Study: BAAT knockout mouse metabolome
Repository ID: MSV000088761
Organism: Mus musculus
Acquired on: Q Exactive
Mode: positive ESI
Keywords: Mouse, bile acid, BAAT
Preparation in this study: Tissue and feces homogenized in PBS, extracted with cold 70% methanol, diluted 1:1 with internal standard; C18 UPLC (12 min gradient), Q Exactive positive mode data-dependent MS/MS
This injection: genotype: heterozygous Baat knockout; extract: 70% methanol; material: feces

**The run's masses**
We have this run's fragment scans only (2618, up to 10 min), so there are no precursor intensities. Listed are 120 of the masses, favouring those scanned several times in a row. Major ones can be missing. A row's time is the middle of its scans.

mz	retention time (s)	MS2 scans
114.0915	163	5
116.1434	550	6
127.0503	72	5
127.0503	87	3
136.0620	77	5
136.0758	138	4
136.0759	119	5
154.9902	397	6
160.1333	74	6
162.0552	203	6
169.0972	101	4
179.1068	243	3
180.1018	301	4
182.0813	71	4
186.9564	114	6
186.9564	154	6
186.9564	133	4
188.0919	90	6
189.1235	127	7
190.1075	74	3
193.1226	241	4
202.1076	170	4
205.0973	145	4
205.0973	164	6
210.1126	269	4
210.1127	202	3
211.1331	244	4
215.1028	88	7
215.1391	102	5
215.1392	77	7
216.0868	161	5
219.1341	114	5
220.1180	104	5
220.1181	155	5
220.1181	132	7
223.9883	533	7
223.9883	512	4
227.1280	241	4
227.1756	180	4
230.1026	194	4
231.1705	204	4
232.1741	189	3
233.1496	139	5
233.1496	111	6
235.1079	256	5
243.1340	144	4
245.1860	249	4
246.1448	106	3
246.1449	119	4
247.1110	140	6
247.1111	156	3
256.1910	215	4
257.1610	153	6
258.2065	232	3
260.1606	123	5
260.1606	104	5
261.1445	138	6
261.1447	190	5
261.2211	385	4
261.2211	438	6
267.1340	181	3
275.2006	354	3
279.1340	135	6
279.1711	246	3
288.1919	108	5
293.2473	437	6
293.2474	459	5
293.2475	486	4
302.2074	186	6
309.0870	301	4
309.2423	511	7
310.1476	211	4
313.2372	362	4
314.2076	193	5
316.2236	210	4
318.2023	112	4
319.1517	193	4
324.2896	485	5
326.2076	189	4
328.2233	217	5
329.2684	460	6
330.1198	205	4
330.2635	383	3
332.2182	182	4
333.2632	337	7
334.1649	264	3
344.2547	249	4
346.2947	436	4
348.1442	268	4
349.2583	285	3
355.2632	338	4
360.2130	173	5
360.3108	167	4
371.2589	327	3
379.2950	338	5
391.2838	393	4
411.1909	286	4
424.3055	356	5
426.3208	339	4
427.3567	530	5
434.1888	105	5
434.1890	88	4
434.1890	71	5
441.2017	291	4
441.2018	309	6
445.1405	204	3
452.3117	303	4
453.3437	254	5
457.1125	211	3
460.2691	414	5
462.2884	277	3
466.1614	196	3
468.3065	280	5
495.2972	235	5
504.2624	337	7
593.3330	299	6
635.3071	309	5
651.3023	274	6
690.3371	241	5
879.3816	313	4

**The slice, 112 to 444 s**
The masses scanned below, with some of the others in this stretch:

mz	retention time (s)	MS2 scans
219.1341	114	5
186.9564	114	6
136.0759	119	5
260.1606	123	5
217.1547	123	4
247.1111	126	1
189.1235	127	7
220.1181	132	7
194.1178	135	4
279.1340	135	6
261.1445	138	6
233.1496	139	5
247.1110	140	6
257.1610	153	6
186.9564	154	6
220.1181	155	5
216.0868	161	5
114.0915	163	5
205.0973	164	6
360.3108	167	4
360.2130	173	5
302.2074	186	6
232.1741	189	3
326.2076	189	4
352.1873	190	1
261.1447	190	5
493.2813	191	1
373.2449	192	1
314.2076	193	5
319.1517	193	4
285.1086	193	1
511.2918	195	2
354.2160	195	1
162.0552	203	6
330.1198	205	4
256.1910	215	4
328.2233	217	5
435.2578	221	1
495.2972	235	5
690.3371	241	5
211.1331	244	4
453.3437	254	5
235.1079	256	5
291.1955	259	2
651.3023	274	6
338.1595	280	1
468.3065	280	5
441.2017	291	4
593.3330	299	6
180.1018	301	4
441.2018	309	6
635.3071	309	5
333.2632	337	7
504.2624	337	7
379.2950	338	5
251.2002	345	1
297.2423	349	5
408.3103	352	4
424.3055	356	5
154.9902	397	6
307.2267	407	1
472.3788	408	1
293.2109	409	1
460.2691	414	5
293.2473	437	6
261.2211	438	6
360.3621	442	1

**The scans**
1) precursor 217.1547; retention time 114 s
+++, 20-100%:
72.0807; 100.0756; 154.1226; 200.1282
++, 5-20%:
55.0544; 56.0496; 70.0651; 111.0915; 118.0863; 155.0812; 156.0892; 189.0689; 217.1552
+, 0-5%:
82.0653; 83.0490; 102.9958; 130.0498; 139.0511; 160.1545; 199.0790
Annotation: Tentatively 2-(5-aminopentanoylamino)-3-methylbutanoic acid, CC(C)C(NC(=O)CCCCN)C(=O)O (C10H20N2O3, [M+H]+). Confidence 0.62. Class: Carboxylic acids and derivatives.
Peak formulas, by exact mass: 217.1552 C10H21N2O3+ precursor; 200.1282 C10H18NO3+ (loss of NH3); 155.0812 C7H11N2O2+; 154.1226 C9H16NO+ (loss of CH5NO2); 118.0863 C5H12NO2+ (loss of C5H9NO); 111.0915 C6H11N2+; 100.0756 C5H10NO+; 83.0490 C5H7O+; 72.0807 C4H10N+; 70.0651 C4H8N+; 56.0496 C3H6N+; 55.0544 C4H7+
Possible structures for C10H20N2O3 [M+H]+ (probability): 62% 2-(5-aminopentanoylamino)-3-methylbutanoic acid, CC(C)C(NC(=O)CCCCN)C(=O)O; 5% 2-(5-aminopentanoylamino)pentanoic acid, CCCC(NC(=O)CCCCN)C(=O)O; 33% not listed

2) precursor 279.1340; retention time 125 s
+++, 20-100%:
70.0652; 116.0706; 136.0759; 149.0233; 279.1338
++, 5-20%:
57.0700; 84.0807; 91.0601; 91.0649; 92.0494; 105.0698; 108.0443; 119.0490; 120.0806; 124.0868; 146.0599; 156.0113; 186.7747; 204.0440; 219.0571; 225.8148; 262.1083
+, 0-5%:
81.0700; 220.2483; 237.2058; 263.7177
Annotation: Likely formula C14H18N2O4 ([M+H]+, ion C14H19N2O4+). Confidence 0.82.
Peak formulas, by exact mass: 279.1338 C14H19N2O4+ precursor; 262.1083 C14H16NO4+ (loss of NH3); 149.0233 C8H5O3+; 146.0599 C9H8NO+; 136.0759 C8H10NO+; 120.0806 C8H10N+; 119.0490 C8H7O+; 116.0706 C5H10NO2+; 108.0443 C6H6NO+; 105.0698 C8H9+; 92.0494 C6H6N+; 84.0807 C5H10N+; 81.0700 C6H9+; 70.0652 C4H8N+; 57.0700 C4H9+
Possible structures for C14H18N2O4 [M+H]+ (probability): 26% tyrosyl-proline, NC(Cc1ccc(O)cc1)C(=O)N1CCCC1C(=O)O; 74% not listed

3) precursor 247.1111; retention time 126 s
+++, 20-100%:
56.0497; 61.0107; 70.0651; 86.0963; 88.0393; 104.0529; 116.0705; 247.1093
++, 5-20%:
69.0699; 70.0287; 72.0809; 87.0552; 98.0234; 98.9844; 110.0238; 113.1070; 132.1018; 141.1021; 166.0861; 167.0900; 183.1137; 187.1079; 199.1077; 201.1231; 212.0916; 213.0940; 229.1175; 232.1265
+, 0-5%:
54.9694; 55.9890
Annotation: [M+H]+ of C10H18N2O3S; probably Methionylproline, CSCCC(N)C(=O)N1CCCC1C(=O)O or a near isomer. Confidence 0.74. Class: Carboxylic acids and derivatives.
Peak formulas, by exact mass: 247.1093 C10H19N2O3S+ precursor; 201.1231 C9H17N2O3+ (loss of CH2S); 199.1077 C9H15N2O3+ (loss of CH4S); 187.1079 C8H15N2O3+ (loss of C2H4S); 183.1137 C9H15N2O2+ (loss of CH4OS); 166.0861 C9H12NO2+; 141.1021 C7H13N2O+; 132.1018 C6H14NO2+; 116.0705 C5H10NO2+; 113.1070 C6H13N2+; 110.0238 C5H4NO2+; 104.0529 C4H10NS+; 98.0234 C4H4NO2+; 88.0393 C3H6NO2+; 87.0552 C3H7N2O+; 86.0963 C5H12N+; 72.0809 C4H10N+; 70.0651 C4H8N+; 70.0287 C3H4NO+; 69.0699 C5H9+; 61.0107 C2H5S+; 56.0497 C3H6N+

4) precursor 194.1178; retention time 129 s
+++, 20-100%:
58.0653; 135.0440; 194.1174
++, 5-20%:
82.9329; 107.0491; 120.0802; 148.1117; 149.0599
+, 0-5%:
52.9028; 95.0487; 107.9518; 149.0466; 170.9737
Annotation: Tentatively (4-carboxyphenyl)methyl-trimethylazanium, C[N+](C)(C)Cc1ccc(C(=O)O)cc1 (C11H16NO2, [M]+). Confidence 0.55.
Peak formulas, by exact mass: 194.1174 C11H16NO2+ precursor; 149.0599 C9H9O2+ (loss of C2H7N); 148.1117 C10H14N+ (loss of CH2O2); 135.0440 C8H7O2+ (loss of C3H9N); 120.0802 C8H10N+ (loss of C3H6O2); 107.0491 C7H7O+ (loss of C4H9NO); 58.0653 C3H8N+
Possible structures for C11H16NO2 [M]+ (probability): 55% (4-carboxyphenyl)methyl-trimethylazanium, C[N+](C)(C)Cc1ccc(C(=O)O)cc1; 6% (3-carboxyphenyl)methyl-trimethylazanium, C[N+](C)(C)Cc1cccc(C(=O)O)c1; 39% not listed

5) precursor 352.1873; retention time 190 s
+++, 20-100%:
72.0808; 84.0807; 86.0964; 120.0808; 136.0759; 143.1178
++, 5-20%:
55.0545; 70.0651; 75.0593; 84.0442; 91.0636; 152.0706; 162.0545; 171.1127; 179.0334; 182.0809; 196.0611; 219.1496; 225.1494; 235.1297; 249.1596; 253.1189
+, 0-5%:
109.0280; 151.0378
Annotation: Likely formula C17H25N3O5 ([M+H]+, ion C17H26N3O5+). Confidence 0.96.
Peak formulas, by exact mass: 253.1189 C12H17N2O4+ (loss of C5H9NO); 249.1596 C14H21N2O2+; 235.1297 C9H19N2O5+; 225.1494 C13H21O3+; 219.1496 C13H19N2O+; 196.0611 C9H10NO4+; 182.0809 C9H12NO3+; 179.0334 C9H7O4+; 171.1127 C8H15N2O2+; 162.0545 C9H8NO2+; 152.0706 C8H10NO2+; 143.1178 C7H15N2O+; 136.0759 C8H10NO+; 120.0808 C8H10N+; 109.0280 C6H5O2+; 86.0964 C5H12N+; 84.0807 C5H10N+; 84.0442 C4H6NO+; 72.0808 C4H10N+; 70.0651 C4H8N+; 55.0545 C4H7+
Possible structures for C17H25N3O5 [M+H]+ (probability): 16% Val-Ala-Tyr, CC(NC(=O)C(N)C(C)C)C(=O)NC(Cc1ccc(O)cc1)C(=O)O; 84% not listed

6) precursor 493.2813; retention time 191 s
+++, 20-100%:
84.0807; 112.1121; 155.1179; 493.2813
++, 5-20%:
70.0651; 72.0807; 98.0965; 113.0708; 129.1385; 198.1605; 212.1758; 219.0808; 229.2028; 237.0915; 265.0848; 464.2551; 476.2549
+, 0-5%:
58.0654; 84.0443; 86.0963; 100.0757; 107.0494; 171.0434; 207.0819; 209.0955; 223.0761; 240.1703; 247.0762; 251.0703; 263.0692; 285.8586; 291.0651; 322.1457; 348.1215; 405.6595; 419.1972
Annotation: [M+H]+ of C28H36N4O4; a weak lead is O=C1CC2NCCCNCCCCN(CCCN1)C(=O)C1c3c(cccc32)OC1c1ccc(O)cc1 or something close to it. Confidence 0.52.
Peak formulas, by exact mass: 493.2813 C28H37N4O4+ precursor; 476.2549 C28H34N3O4+ (loss of NH3); 464.2551 C27H34N3O4+ (loss of CH3N); 419.1972 C25H27N2O4+ (loss of C3H10N2); 348.1215 C19H16N4O3+•; 291.0651 C18H11O4+; 251.0703 C16H11O3+; 247.0762 C17H11O2+; 240.1703 C12H22N3O2+; 237.0915 C16H13O2+; 229.2028 C11H25N4O+; 223.0761 C15H11O2+; 219.0808 C16H11O+; 212.1758 C11H22N3O+; 209.0955 C15H13O+; 198.1605 C10H20N3O+; 171.0434 C11H7O2+; 155.1179 C8H15N2O+; 129.1385 C7H17N2+; 113.0708 C5H9N2O+; 112.1121 C7H14N+; 107.0494 C7H7O+; 100.0757 C5H10NO+; 98.0965 C6H12N+; 86.0963 C5H12N+; 84.0807 C5H10N+; 84.0443 C4H6NO+; 72.0807 C4H10N+; 70.0651 C4H8N+; 58.0654 C3H8N+

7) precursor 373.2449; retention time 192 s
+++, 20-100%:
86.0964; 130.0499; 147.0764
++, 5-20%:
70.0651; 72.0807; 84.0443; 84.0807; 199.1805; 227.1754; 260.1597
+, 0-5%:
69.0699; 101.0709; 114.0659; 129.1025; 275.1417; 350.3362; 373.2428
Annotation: [M+H]+ of C17H32N4O5; a weak lead is Ile-Ile-Gln, CCC(C)C(N)C(=O)NC(C(=O)NC(CCC(N)=O)C(=O)O)C(C)CC or something close to it. Confidence 0.52.
Peak formulas, by exact mass: 373.2428 C17H33N4O5+ precursor; 260.1597 C11H22N3O4+; 227.1754 C12H23N2O2+; 199.1805 C11H23N2O+; 147.0764 C5H11N2O3+; 130.0499 C5H8NO3+; 114.0659 C4H8N3O+; 86.0964 C5H12N+; 84.0807 C5H10N+; 84.0443 C4H6NO+; 72.0807 C4H10N+; 70.0651 C4H8N+; 69.0699 C5H9+
Possible structures for C17H32N4O5 [M+H]+ (probability): 12% Ile-Ile-Gln, CCC(C)C(N)C(=O)NC(C(=O)NC(CCC(N)=O)C(=O)O)C(C)CC; 4% Ile-Leu-Gln, CCC(C)C(N)C(=O)NC(CC(C)C)C(=O)NC(CCC(N)=O)C(=O)O; 3% Leu-Leu-Gln, CC(C)CC(N)C(=O)NC(CC(C)C)C(=O)NC(CCC(N)=O)C(=O)O; 81% not listed

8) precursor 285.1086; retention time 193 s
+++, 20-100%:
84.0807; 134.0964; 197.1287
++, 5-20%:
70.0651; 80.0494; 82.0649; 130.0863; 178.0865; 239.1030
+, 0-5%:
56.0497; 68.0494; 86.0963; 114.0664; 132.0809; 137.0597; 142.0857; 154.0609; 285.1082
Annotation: Candidate ion formulas, none certain: C12H17N2O6+, score 0.81. If right, neutral C12H16N2O6, [M+H]+. Assuming C12H17N2O6+: assigned ions: 239.1030 C11H15N2O4+, 197.1287 C10H17N2O2+, 178.0865 C10H12NO2+, 134.0964 C9H12N+, 130.0863 C6H12NO2+, 84.0807 C5H10N+, 82.0649 C5H8N+, 80.0494 C5H6N+, 70.0651 C4H8N+.

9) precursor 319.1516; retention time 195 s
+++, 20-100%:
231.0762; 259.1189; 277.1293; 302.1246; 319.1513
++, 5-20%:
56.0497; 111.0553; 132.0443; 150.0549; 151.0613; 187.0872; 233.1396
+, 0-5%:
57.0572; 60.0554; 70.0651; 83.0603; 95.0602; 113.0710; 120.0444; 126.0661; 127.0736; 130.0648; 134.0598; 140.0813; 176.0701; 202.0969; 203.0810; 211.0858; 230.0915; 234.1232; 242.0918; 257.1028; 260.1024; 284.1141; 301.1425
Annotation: Tentative composition C14H19N6O3+. A better scan would help confirm this. Confidence 0.75.
Peak formulas, by exact mass: 319.1513 C14H19N6O3+ precursor; 302.1246 C14H16N5O3+ (loss of NH3); 284.1141 C14H14N5O2+ (loss of H2O + NH3); 277.1293 C13H17N4O3+ (loss of CH2N2); 260.1024 C13H14N3O3+ (loss of CH5N3); 259.1189 C13H15N4O2+ (loss of CH4N2O); 257.1028 C13H13N4O2+ (loss of CH6N2O); 233.1396 C12H17N4O+ (loss of C2H2N2O2); 231.0762 C12H11N2O3+ (loss of C2H8N4); 203.0810 C11H11N2O2+; 187.0872 C11H11N2O+; 151.0613 C6H7N4O+; 150.0549 C8H8NO2+; 134.0598 C8H8NO+; 132.0443 C8H6NO+; 113.0710 C5H9N2O+; 111.0553 C5H7N2O+; 56.0497 C3H6N+

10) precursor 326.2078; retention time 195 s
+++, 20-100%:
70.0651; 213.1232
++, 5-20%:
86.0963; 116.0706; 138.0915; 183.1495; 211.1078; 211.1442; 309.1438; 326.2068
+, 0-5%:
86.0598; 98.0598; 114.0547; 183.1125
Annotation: [M+H]+ of C16H27N3O4; a weak lead is Ile-Pro-Pro, CCC(C)C(N)C(=O)N1CCCC1C(=O)N1CCCC1C(=O)O or something close to it. Confidence 0.51. Class: Polypeptides.
Peak formulas, by exact mass: 326.2068 C16H28N3O4+ precursor; 213.1232 C10H17N2O3+; 211.1442 C11H19N2O2+; 211.1078 C10H15N2O3+; 183.1495 C10H19N2O+; 138.0915 C8H12NO+; 116.0706 C5H10NO2+; 114.0547 C5H8NO2+; 86.0963 C5H12N+; 70.0651 C4H8N+
Possible structures for C16H27N3O4 [M+H]+ (probability): 34% Ile-Pro-Pro, CCC(C)C(N)C(=O)N1CCCC1C(=O)N1CCCC1C(=O)O; 30% Leu-Pro-Pro, CC(C)CC(N)C(=O)N1CCCC1C(=O)N1CCCC1C(=O)O; 36% not listed

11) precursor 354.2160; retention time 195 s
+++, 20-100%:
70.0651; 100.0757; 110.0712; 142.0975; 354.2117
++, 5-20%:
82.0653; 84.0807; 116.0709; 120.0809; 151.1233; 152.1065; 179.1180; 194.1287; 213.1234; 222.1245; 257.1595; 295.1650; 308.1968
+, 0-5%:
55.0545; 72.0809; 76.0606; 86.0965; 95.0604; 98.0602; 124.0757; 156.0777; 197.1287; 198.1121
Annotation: Low-mass fragments fit 151.1233 C9H15N2+, 142.0975 C6H12N3O+, 124.0757 C7H10NO+, 120.0809 C8H10N+, 116.0709 C5H10NO2+, 110.0712 C5H8N3+, 100.0757 C5H10NO+, 98.0602 C5H8NO+, 95.0604 C5H7N2+, 86.0965 C5H12N+, 84.0807 C5H10N+, 82.0653 C5H8N+, 72.0809 C4H10N+, 70.0651 C4H8N+. Possible markers: 110.0712 (histidine immonium), 84.0807 (lysine or pipecolate immonium), 70.0651 (proline immonium).

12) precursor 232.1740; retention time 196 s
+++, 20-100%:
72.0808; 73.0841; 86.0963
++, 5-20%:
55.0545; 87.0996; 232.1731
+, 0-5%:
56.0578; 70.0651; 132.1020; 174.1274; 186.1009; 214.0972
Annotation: Likely formula C11H22N2O3 ([M+H]+, ion C11H23N2O3+). Confidence 0.93. Class: Carboxylic acids and derivatives. What was isolated is the M+1 isotope of that ion.

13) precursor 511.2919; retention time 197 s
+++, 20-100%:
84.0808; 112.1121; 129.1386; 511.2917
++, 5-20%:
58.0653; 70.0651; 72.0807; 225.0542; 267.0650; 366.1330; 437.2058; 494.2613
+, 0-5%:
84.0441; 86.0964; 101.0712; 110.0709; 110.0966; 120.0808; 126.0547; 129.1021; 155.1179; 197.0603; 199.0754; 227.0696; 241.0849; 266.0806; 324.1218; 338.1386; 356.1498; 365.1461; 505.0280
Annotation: Tentative composition C28H39N4O5+. This ion alone may not settle the call. Confidence 0.64.
Peak formulas, by exact mass: 511.2917 C28H39N4O5+ precursor; 437.2058 C25H29N2O5+ (loss of C3H10N2); 366.1330 C21H20NO5+; 356.1498 C20H22NO5+; 267.0650 C16H11O4+; 266.0806 C16H12NO3+; 225.0542 C14H9O3+; 199.0754 C13H11O2+; 155.1179 C8H15N2O+; 129.1386 C7H17N2+; 112.1121 C7H14N+; 86.0964 C5H12N+; 84.0808 C5H10N+; 72.0807 C4H10N+; 70.0651 C4H8N+; 58.0653 C3H8N+

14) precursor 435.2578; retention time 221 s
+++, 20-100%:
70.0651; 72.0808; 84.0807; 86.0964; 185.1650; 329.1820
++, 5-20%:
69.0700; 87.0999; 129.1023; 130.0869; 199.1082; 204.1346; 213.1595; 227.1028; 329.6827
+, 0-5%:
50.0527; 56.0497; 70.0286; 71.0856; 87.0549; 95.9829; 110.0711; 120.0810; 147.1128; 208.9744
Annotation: The ion is C20H36N4NaO5+. This ion alone may not settle the call. Confidence 0.93.
Peak formulas, by exact mass: 329.1820 C14H25N4O5+; 227.1028 C10H15N2O4+; 213.1595 C11H21N2O2+; 204.1346 C8H18N3O3+; 199.1082 C9H15N2O3+; 185.1650 C10H21N2O+; 130.0869 C6H12NO2+; 129.1023 C6H13N2O+; 86.0964 C5H12N+; 84.0807 C5H10N+; 72.0808 C4H10N+; 70.0651 C4H8N+; 69.0700 C5H9+

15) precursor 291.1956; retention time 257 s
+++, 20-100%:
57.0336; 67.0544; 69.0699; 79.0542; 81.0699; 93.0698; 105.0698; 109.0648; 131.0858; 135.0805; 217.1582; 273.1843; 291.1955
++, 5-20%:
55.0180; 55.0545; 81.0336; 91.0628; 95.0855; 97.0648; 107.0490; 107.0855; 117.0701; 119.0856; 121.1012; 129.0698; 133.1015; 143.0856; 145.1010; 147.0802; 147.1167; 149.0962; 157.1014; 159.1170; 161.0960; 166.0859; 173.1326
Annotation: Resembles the [M+H-H2O]+ spectrum of 12,15-dihydroxy-7-methyl-8-oxabicyclo[11.3.0]hexadeca-2,10-dien-9-one (CC1CCCC=CC2CC(O)CC2C(O)C=CC(=O)O1, m/z 263.1642); the precursor differs by +C2H4. That gives C18H27O3+. Treat the relationship as a lead only.
Peak formulas, by exact mass: 291.1955 C18H27O3+ precursor; 273.1843 C18H25O2+ (loss of H2O); 217.1582 C15H21O+ (loss of C3H6O2); 173.1326 C13H17+; 161.0960 C11H13O+; 159.1170 C12H15+; 157.1014 C12H13+; 149.0962 C10H13O+; 147.1167 C11H15+; 147.0802 C10H11O+; 145.1010 C11H13+; 143.0856 C11H11+; 135.0805 C9H11O+; 133.1015 C10H13+; 131.0858 C10H11+; 129.0698 C10H9+; 121.1012 C9H13+; 119.0856 C9H11+; 117.0701 C9H9+; 109.0648 C7H9O+; 107.0855 C8H11+; 107.0490 C7H7O+; 105.0698 C8H9+; 95.0855 C7H11+; 93.0698 C7H9+; 81.0699 C6H9+; 81.0336 C5H5O+; 79.0542 C6H7+; 69.0699 C5H9+; 67.0544 C5H7+; 55.0545 C4H7+

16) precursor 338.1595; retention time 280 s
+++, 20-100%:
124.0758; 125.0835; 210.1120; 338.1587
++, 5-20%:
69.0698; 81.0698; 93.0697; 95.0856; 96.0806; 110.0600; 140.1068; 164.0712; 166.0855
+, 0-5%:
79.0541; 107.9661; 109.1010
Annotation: The ion is C17H24NO6+. Confidence 0.91.
Peak formulas, by exact mass: 338.1587 C17H24NO6+ precursor; 210.1120 C11H16NO3+; 166.0855 C9H12NO2+; 164.0712 C9H10NO2+; 140.1068 C8H14NO+; 124.0758 C7H10NO+; 110.0600 C6H8NO+; 109.1010 C8H13+; 96.0806 C6H10N+; 95.0856 C7H11+; 93.0697 C7H9+; 81.0698 C6H9+; 69.0698 C5H9+

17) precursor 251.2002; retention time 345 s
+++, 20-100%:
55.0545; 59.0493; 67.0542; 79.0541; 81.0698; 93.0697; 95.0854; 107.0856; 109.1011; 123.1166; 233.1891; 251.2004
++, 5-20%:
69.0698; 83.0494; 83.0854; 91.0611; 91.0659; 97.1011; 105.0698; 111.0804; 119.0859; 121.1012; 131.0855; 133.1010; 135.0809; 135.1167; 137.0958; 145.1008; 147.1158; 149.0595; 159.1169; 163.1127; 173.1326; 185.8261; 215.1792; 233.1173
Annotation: The ion is C16H27O2+. Confidence 1.00. Class: Fatty Acyls.
Peak formulas, by exact mass: 251.2004 C16H27O2+ precursor; 233.1891 C16H25O+ (loss of H2O); 215.1792 C16H23+ (loss of 2 H2O); 173.1326 C13H17+; 163.1127 C11H15O+ (loss of C5H12O); 147.1158 C11H15+; 137.0958 C9H13O+; 135.1167 C10H15+; 135.0809 C9H11O+; 133.1010 C10H13+; 131.0855 C10H11+; 123.1166 C9H15+; 121.1012 C9H13+; 119.0859 C9H11+; 111.0804 C7H11O+; 109.1011 C8H13+; 107.0856 C8H11+; 105.0698 C8H9+; 97.1011 C7H13+; 95.0854 C7H11+; 93.0697 C7H9+; 83.0854 C6H11+; 83.0494 C5H7O+; 81.0698 C6H9+; 79.0541 C6H7+; 69.0698 C5H9+; 67.0542 C5H7+; 59.0493 C3H7O+; 55.0545 C4H7+

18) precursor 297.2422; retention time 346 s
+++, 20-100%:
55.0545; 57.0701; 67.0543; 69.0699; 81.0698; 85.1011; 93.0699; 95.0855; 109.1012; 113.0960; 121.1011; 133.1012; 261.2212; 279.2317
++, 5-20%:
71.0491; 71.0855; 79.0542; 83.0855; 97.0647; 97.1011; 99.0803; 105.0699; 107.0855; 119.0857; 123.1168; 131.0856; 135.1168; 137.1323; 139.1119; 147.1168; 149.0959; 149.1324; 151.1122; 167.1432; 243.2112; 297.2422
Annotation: The ion is C18H33O3+. Confidence 1.00.
Peak formulas, by exact mass: 297.2422 C18H33O3+ precursor; 279.2317 C18H31O2+ (loss of H2O); 261.2212 C18H29O+ (loss of 2 H2O); 243.2112 C18H27+ (loss of 3 H2O); 167.1432 C11H19O+; 151.1122 C10H15O+; 149.1324 C11H17+; 149.0959 C10H13O+; 147.1168 C11H15+; 139.1119 C9H15O+; 137.1323 C10H17+; 135.1168 C10H15+; 133.1012 C10H13+; 131.0856 C10H11+; 123.1168 C9H15+; 121.1011 C9H13+; 119.0857 C9H11+; 113.0960 C7H13O+; 109.1012 C8H13+; 107.0855 C8H11+; 105.0699 C8H9+; 99.0803 C6H11O+; 97.1011 C7H13+; 97.0647 C6H9O+; 95.0855 C7H11+; 93.0699 C7H9+; 85.1011 C6H13+; 83.0855 C6H11+; 81.0698 C6H9+; 79.0542 C6H7+; 71.0855 C5H11+; 71.0491 C4H7O+; 69.0699 C5H9+; 67.0543 C5H7+; 57.0701 C4H9+; 55.0545 C4H7+

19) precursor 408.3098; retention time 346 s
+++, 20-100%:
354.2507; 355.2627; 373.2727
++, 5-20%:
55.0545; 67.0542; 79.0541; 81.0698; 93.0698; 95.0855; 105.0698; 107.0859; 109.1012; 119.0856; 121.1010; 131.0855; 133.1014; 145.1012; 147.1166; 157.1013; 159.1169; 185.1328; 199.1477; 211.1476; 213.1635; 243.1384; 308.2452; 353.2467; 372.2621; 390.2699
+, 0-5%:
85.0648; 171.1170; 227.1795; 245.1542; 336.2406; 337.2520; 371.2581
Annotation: The ion is C24H42NO4+. Confidence 1.00. Class: Steroids and steroid derivatives.
Peak formulas, by exact mass: 373.2727 C24H37O3+ (loss of H2O + NH3); 355.2627 C24H35O2+ (loss of 2 H2O + NH3); 337.2520 C24H33O+; 213.1635 C16H21+; 211.1476 C16H19+; 199.1477 C15H19+; 185.1328 C14H17+; 171.1170 C13H15+; 159.1169 C12H15+; 157.1013 C12H13+; 147.1166 C11H15+; 145.1012 C11H13+; 133.1014 C10H13+; 131.0855 C10H11+; 121.1010 C9H13+; 119.0856 C9H11+; 109.1012 C8H13+; 107.0859 C8H11+; 105.0698 C8H9+; 95.0855 C7H11+; 93.0698 C7H9+; 85.0648 C5H9O+; 81.0698 C6H9+; 79.0541 C6H7+; 67.0542 C5H7+; 55.0545 C4H7+

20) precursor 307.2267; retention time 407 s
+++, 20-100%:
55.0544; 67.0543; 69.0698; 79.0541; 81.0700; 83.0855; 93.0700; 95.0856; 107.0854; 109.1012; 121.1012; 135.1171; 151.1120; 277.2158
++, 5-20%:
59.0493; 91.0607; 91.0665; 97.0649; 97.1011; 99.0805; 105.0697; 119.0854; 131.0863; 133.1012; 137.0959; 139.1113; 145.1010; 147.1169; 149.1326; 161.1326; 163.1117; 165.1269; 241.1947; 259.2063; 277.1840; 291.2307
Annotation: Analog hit: FA 18:3;O | [M+H]+ | delta +12.0000 | +C. That gives C19H30O3 ([M+H]+). Treat the relationship as a lead only.
Peak formulas, by exact mass: 277.2158 C18H29O2+ (loss of CH2O); 165.1269 C11H17O+; 163.1117 C11H15O+; 161.1326 C12H17+; 151.1120 C10H15O+; 149.1326 C11H17+; 147.1169 C11H15+; 145.1010 C11H13+; 137.0959 C9H13O+; 135.1171 C10H15+; 133.1012 C10H13+; 131.0863 C10H11+; 121.1012 C9H13+; 119.0854 C9H11+; 109.1012 C8H13+; 107.0854 C8H11+; 105.0697 C8H9+; 99.0805 C6H11O+; 97.1011 C7H13+; 97.0649 C6H9O+; 95.0856 C7H11+; 93.0700 C7H9+; 83.0855 C6H11+; 81.0700 C6H9+; 79.0541 C6H7+; 69.0698 C5H9+; 67.0543 C5H7+; 55.0544 C4H7+

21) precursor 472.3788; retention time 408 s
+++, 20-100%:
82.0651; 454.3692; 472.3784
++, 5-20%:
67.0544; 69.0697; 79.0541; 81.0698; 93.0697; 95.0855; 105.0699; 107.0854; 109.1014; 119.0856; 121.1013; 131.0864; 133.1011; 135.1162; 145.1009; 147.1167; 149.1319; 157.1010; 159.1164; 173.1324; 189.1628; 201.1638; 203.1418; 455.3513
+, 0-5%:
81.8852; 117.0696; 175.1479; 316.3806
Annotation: The ion is C30H50NO3+. Confidence 0.99.
Peak formulas, by exact mass: 472.3784 C30H50NO3+ precursor; 455.3513 C30H47O3+ (loss of NH3); 454.3692 C30H48NO2+ (loss of H2O); 201.1638 C15H21+; 189.1628 C14H21+; 175.1479 C13H19+; 173.1324 C13H17+; 159.1164 C12H15+; 157.1010 C12H13+; 149.1319 C11H17+; 147.1167 C11H15+; 145.1009 C11H13+; 135.1162 C10H15+; 133.1011 C10H13+; 131.0864 C10H11+; 121.1013 C9H13+; 119.0856 C9H11+; 117.0696 C9H9+; 109.1014 C8H13+; 107.0854 C8H11+; 105.0699 C8H9+; 95.0855 C7H11+; 93.0697 C7H9+; 82.0651 C5H8N+; 81.0698 C6H9+; 79.0541 C6H7+; 69.0697 C5H9+; 67.0544 C5H7+

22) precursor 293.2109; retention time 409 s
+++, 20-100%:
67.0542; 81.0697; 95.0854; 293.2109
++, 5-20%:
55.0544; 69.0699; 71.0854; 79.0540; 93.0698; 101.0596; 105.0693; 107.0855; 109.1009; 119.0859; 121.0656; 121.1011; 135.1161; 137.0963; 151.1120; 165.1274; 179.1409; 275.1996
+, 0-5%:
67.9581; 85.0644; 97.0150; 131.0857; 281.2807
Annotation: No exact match. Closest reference: FA 18:2;O ([M+H-H2O]+ 279.2319), shifted by +13.9793 (+O -H2). That gives C18H29O3+. Reads as CH2 oxidized to a carbonyl. Treat the relationship as a lead only.
Peak formulas, by exact mass: 293.2109 C18H29O3+ precursor; 275.1996 C18H27O2+ (loss of H2O); 165.1274 C11H17O+; 151.1120 C10H15O+; 137.0963 C9H13O+; 135.1161 C10H15+; 131.0857 C10H11+; 121.1011 C9H13+; 121.0656 C8H9O+; 119.0859 C9H11+; 109.1009 C8H13+; 107.0855 C8H11+; 105.0693 C8H9+; 95.0854 C7H11+; 93.0698 C7H9+; 85.0644 C5H9O+; 81.0697 C6H9+; 79.0540 C6H7+; 71.0854 C5H11+; 69.0699 C5H9+; 67.0542 C5H7+; 55.0544 C4H7+

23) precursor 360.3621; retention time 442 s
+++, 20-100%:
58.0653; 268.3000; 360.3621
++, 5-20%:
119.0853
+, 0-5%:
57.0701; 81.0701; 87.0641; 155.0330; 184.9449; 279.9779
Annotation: The ion is C25H46N+. Confidence 1.00. Class: Benzene and substituted derivatives.
Peak formulas, by exact mass: 360.3621 C25H46N+ precursor; 268.3000 C18H38N+ (loss of C7H8); 119.0853 C9H11+; 81.0701 C6H9+; 58.0653 C3H8N+

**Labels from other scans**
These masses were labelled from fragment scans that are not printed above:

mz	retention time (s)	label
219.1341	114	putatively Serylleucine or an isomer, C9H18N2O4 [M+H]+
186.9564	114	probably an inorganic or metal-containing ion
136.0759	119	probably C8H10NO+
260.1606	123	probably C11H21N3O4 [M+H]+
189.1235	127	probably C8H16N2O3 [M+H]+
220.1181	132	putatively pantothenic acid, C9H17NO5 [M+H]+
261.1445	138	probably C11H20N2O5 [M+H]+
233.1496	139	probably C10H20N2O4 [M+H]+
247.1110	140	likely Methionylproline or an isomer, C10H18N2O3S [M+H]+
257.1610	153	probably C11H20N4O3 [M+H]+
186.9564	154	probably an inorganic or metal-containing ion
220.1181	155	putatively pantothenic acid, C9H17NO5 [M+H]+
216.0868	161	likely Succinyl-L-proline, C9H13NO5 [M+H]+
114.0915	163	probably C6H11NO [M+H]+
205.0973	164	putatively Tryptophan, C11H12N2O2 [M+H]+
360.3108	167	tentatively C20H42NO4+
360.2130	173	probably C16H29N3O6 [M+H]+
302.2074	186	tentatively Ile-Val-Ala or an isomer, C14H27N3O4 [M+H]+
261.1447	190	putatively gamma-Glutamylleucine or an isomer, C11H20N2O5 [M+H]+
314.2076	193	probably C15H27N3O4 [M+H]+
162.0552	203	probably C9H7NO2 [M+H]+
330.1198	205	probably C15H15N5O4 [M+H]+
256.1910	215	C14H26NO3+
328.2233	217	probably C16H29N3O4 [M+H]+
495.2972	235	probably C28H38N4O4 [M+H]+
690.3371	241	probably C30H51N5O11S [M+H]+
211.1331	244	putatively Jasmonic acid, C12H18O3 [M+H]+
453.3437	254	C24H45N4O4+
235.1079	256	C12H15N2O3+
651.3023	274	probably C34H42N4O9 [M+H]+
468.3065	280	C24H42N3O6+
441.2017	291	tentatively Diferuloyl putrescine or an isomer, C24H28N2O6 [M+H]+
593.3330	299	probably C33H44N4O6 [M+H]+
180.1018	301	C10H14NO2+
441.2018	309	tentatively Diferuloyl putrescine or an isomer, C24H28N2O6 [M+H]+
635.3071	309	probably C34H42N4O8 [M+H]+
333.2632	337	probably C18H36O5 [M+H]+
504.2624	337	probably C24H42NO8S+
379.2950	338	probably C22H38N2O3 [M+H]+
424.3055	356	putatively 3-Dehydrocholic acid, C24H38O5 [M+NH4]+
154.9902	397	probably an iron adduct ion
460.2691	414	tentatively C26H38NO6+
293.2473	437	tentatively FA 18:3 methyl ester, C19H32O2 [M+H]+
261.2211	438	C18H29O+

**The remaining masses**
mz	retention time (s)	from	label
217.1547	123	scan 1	tentatively 2-(5-aminopentanoylamino)-3-methylbutanoic acid, C10H20N2O3 [M+H]+
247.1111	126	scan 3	likely Methionylproline or an isomer, C10H18N2O3S [M+H]+
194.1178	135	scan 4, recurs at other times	tentatively (4-carboxyphenyl)methyl-trimethylazanium, C11H16NO2 [M]+, usually a lab contaminant (perhaps background, or a peak's tail)
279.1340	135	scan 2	probably C14H18N2O4 [M+H]+
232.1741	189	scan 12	perhaps an isotope peak of C11H23N2O3+
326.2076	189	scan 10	tentatively Ile-Pro-Pro or an isomer, C16H27N3O4 [M+H]+
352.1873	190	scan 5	probably C17H25N3O5 [M+H]+
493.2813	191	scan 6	tentatively O=C1CC2NCCCNCCCCN(CCCN1)C(=O)C1c3c(cccc32)OC1c1ccc(O)cc1 or an isomer, C28H36N4O4 [M+H]+
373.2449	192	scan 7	tentatively Ile-Ile-Gln or an isomer, C17H32N4O5 [M+H]+
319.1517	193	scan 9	tentatively C14H19N6O3+
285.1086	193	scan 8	unknown
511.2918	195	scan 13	tentatively C28H39N4O5+
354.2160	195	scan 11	unknown
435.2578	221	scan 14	probably C20H36N4NaO5+
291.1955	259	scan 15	C18H27O3+
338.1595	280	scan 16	C17H24NO6+
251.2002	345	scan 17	C16H27O2+
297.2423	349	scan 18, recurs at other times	C18H33O3+ (perhaps background, or a peak's tail)
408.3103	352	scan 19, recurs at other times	C24H42NO4+ (perhaps background, or a peak's tail)
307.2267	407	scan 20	probably C19H30O3 [M+H]+
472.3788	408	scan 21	C30H50NO3+
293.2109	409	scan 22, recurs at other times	C18H29O3+ (perhaps background, or a peak's tail)
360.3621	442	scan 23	C25H46N+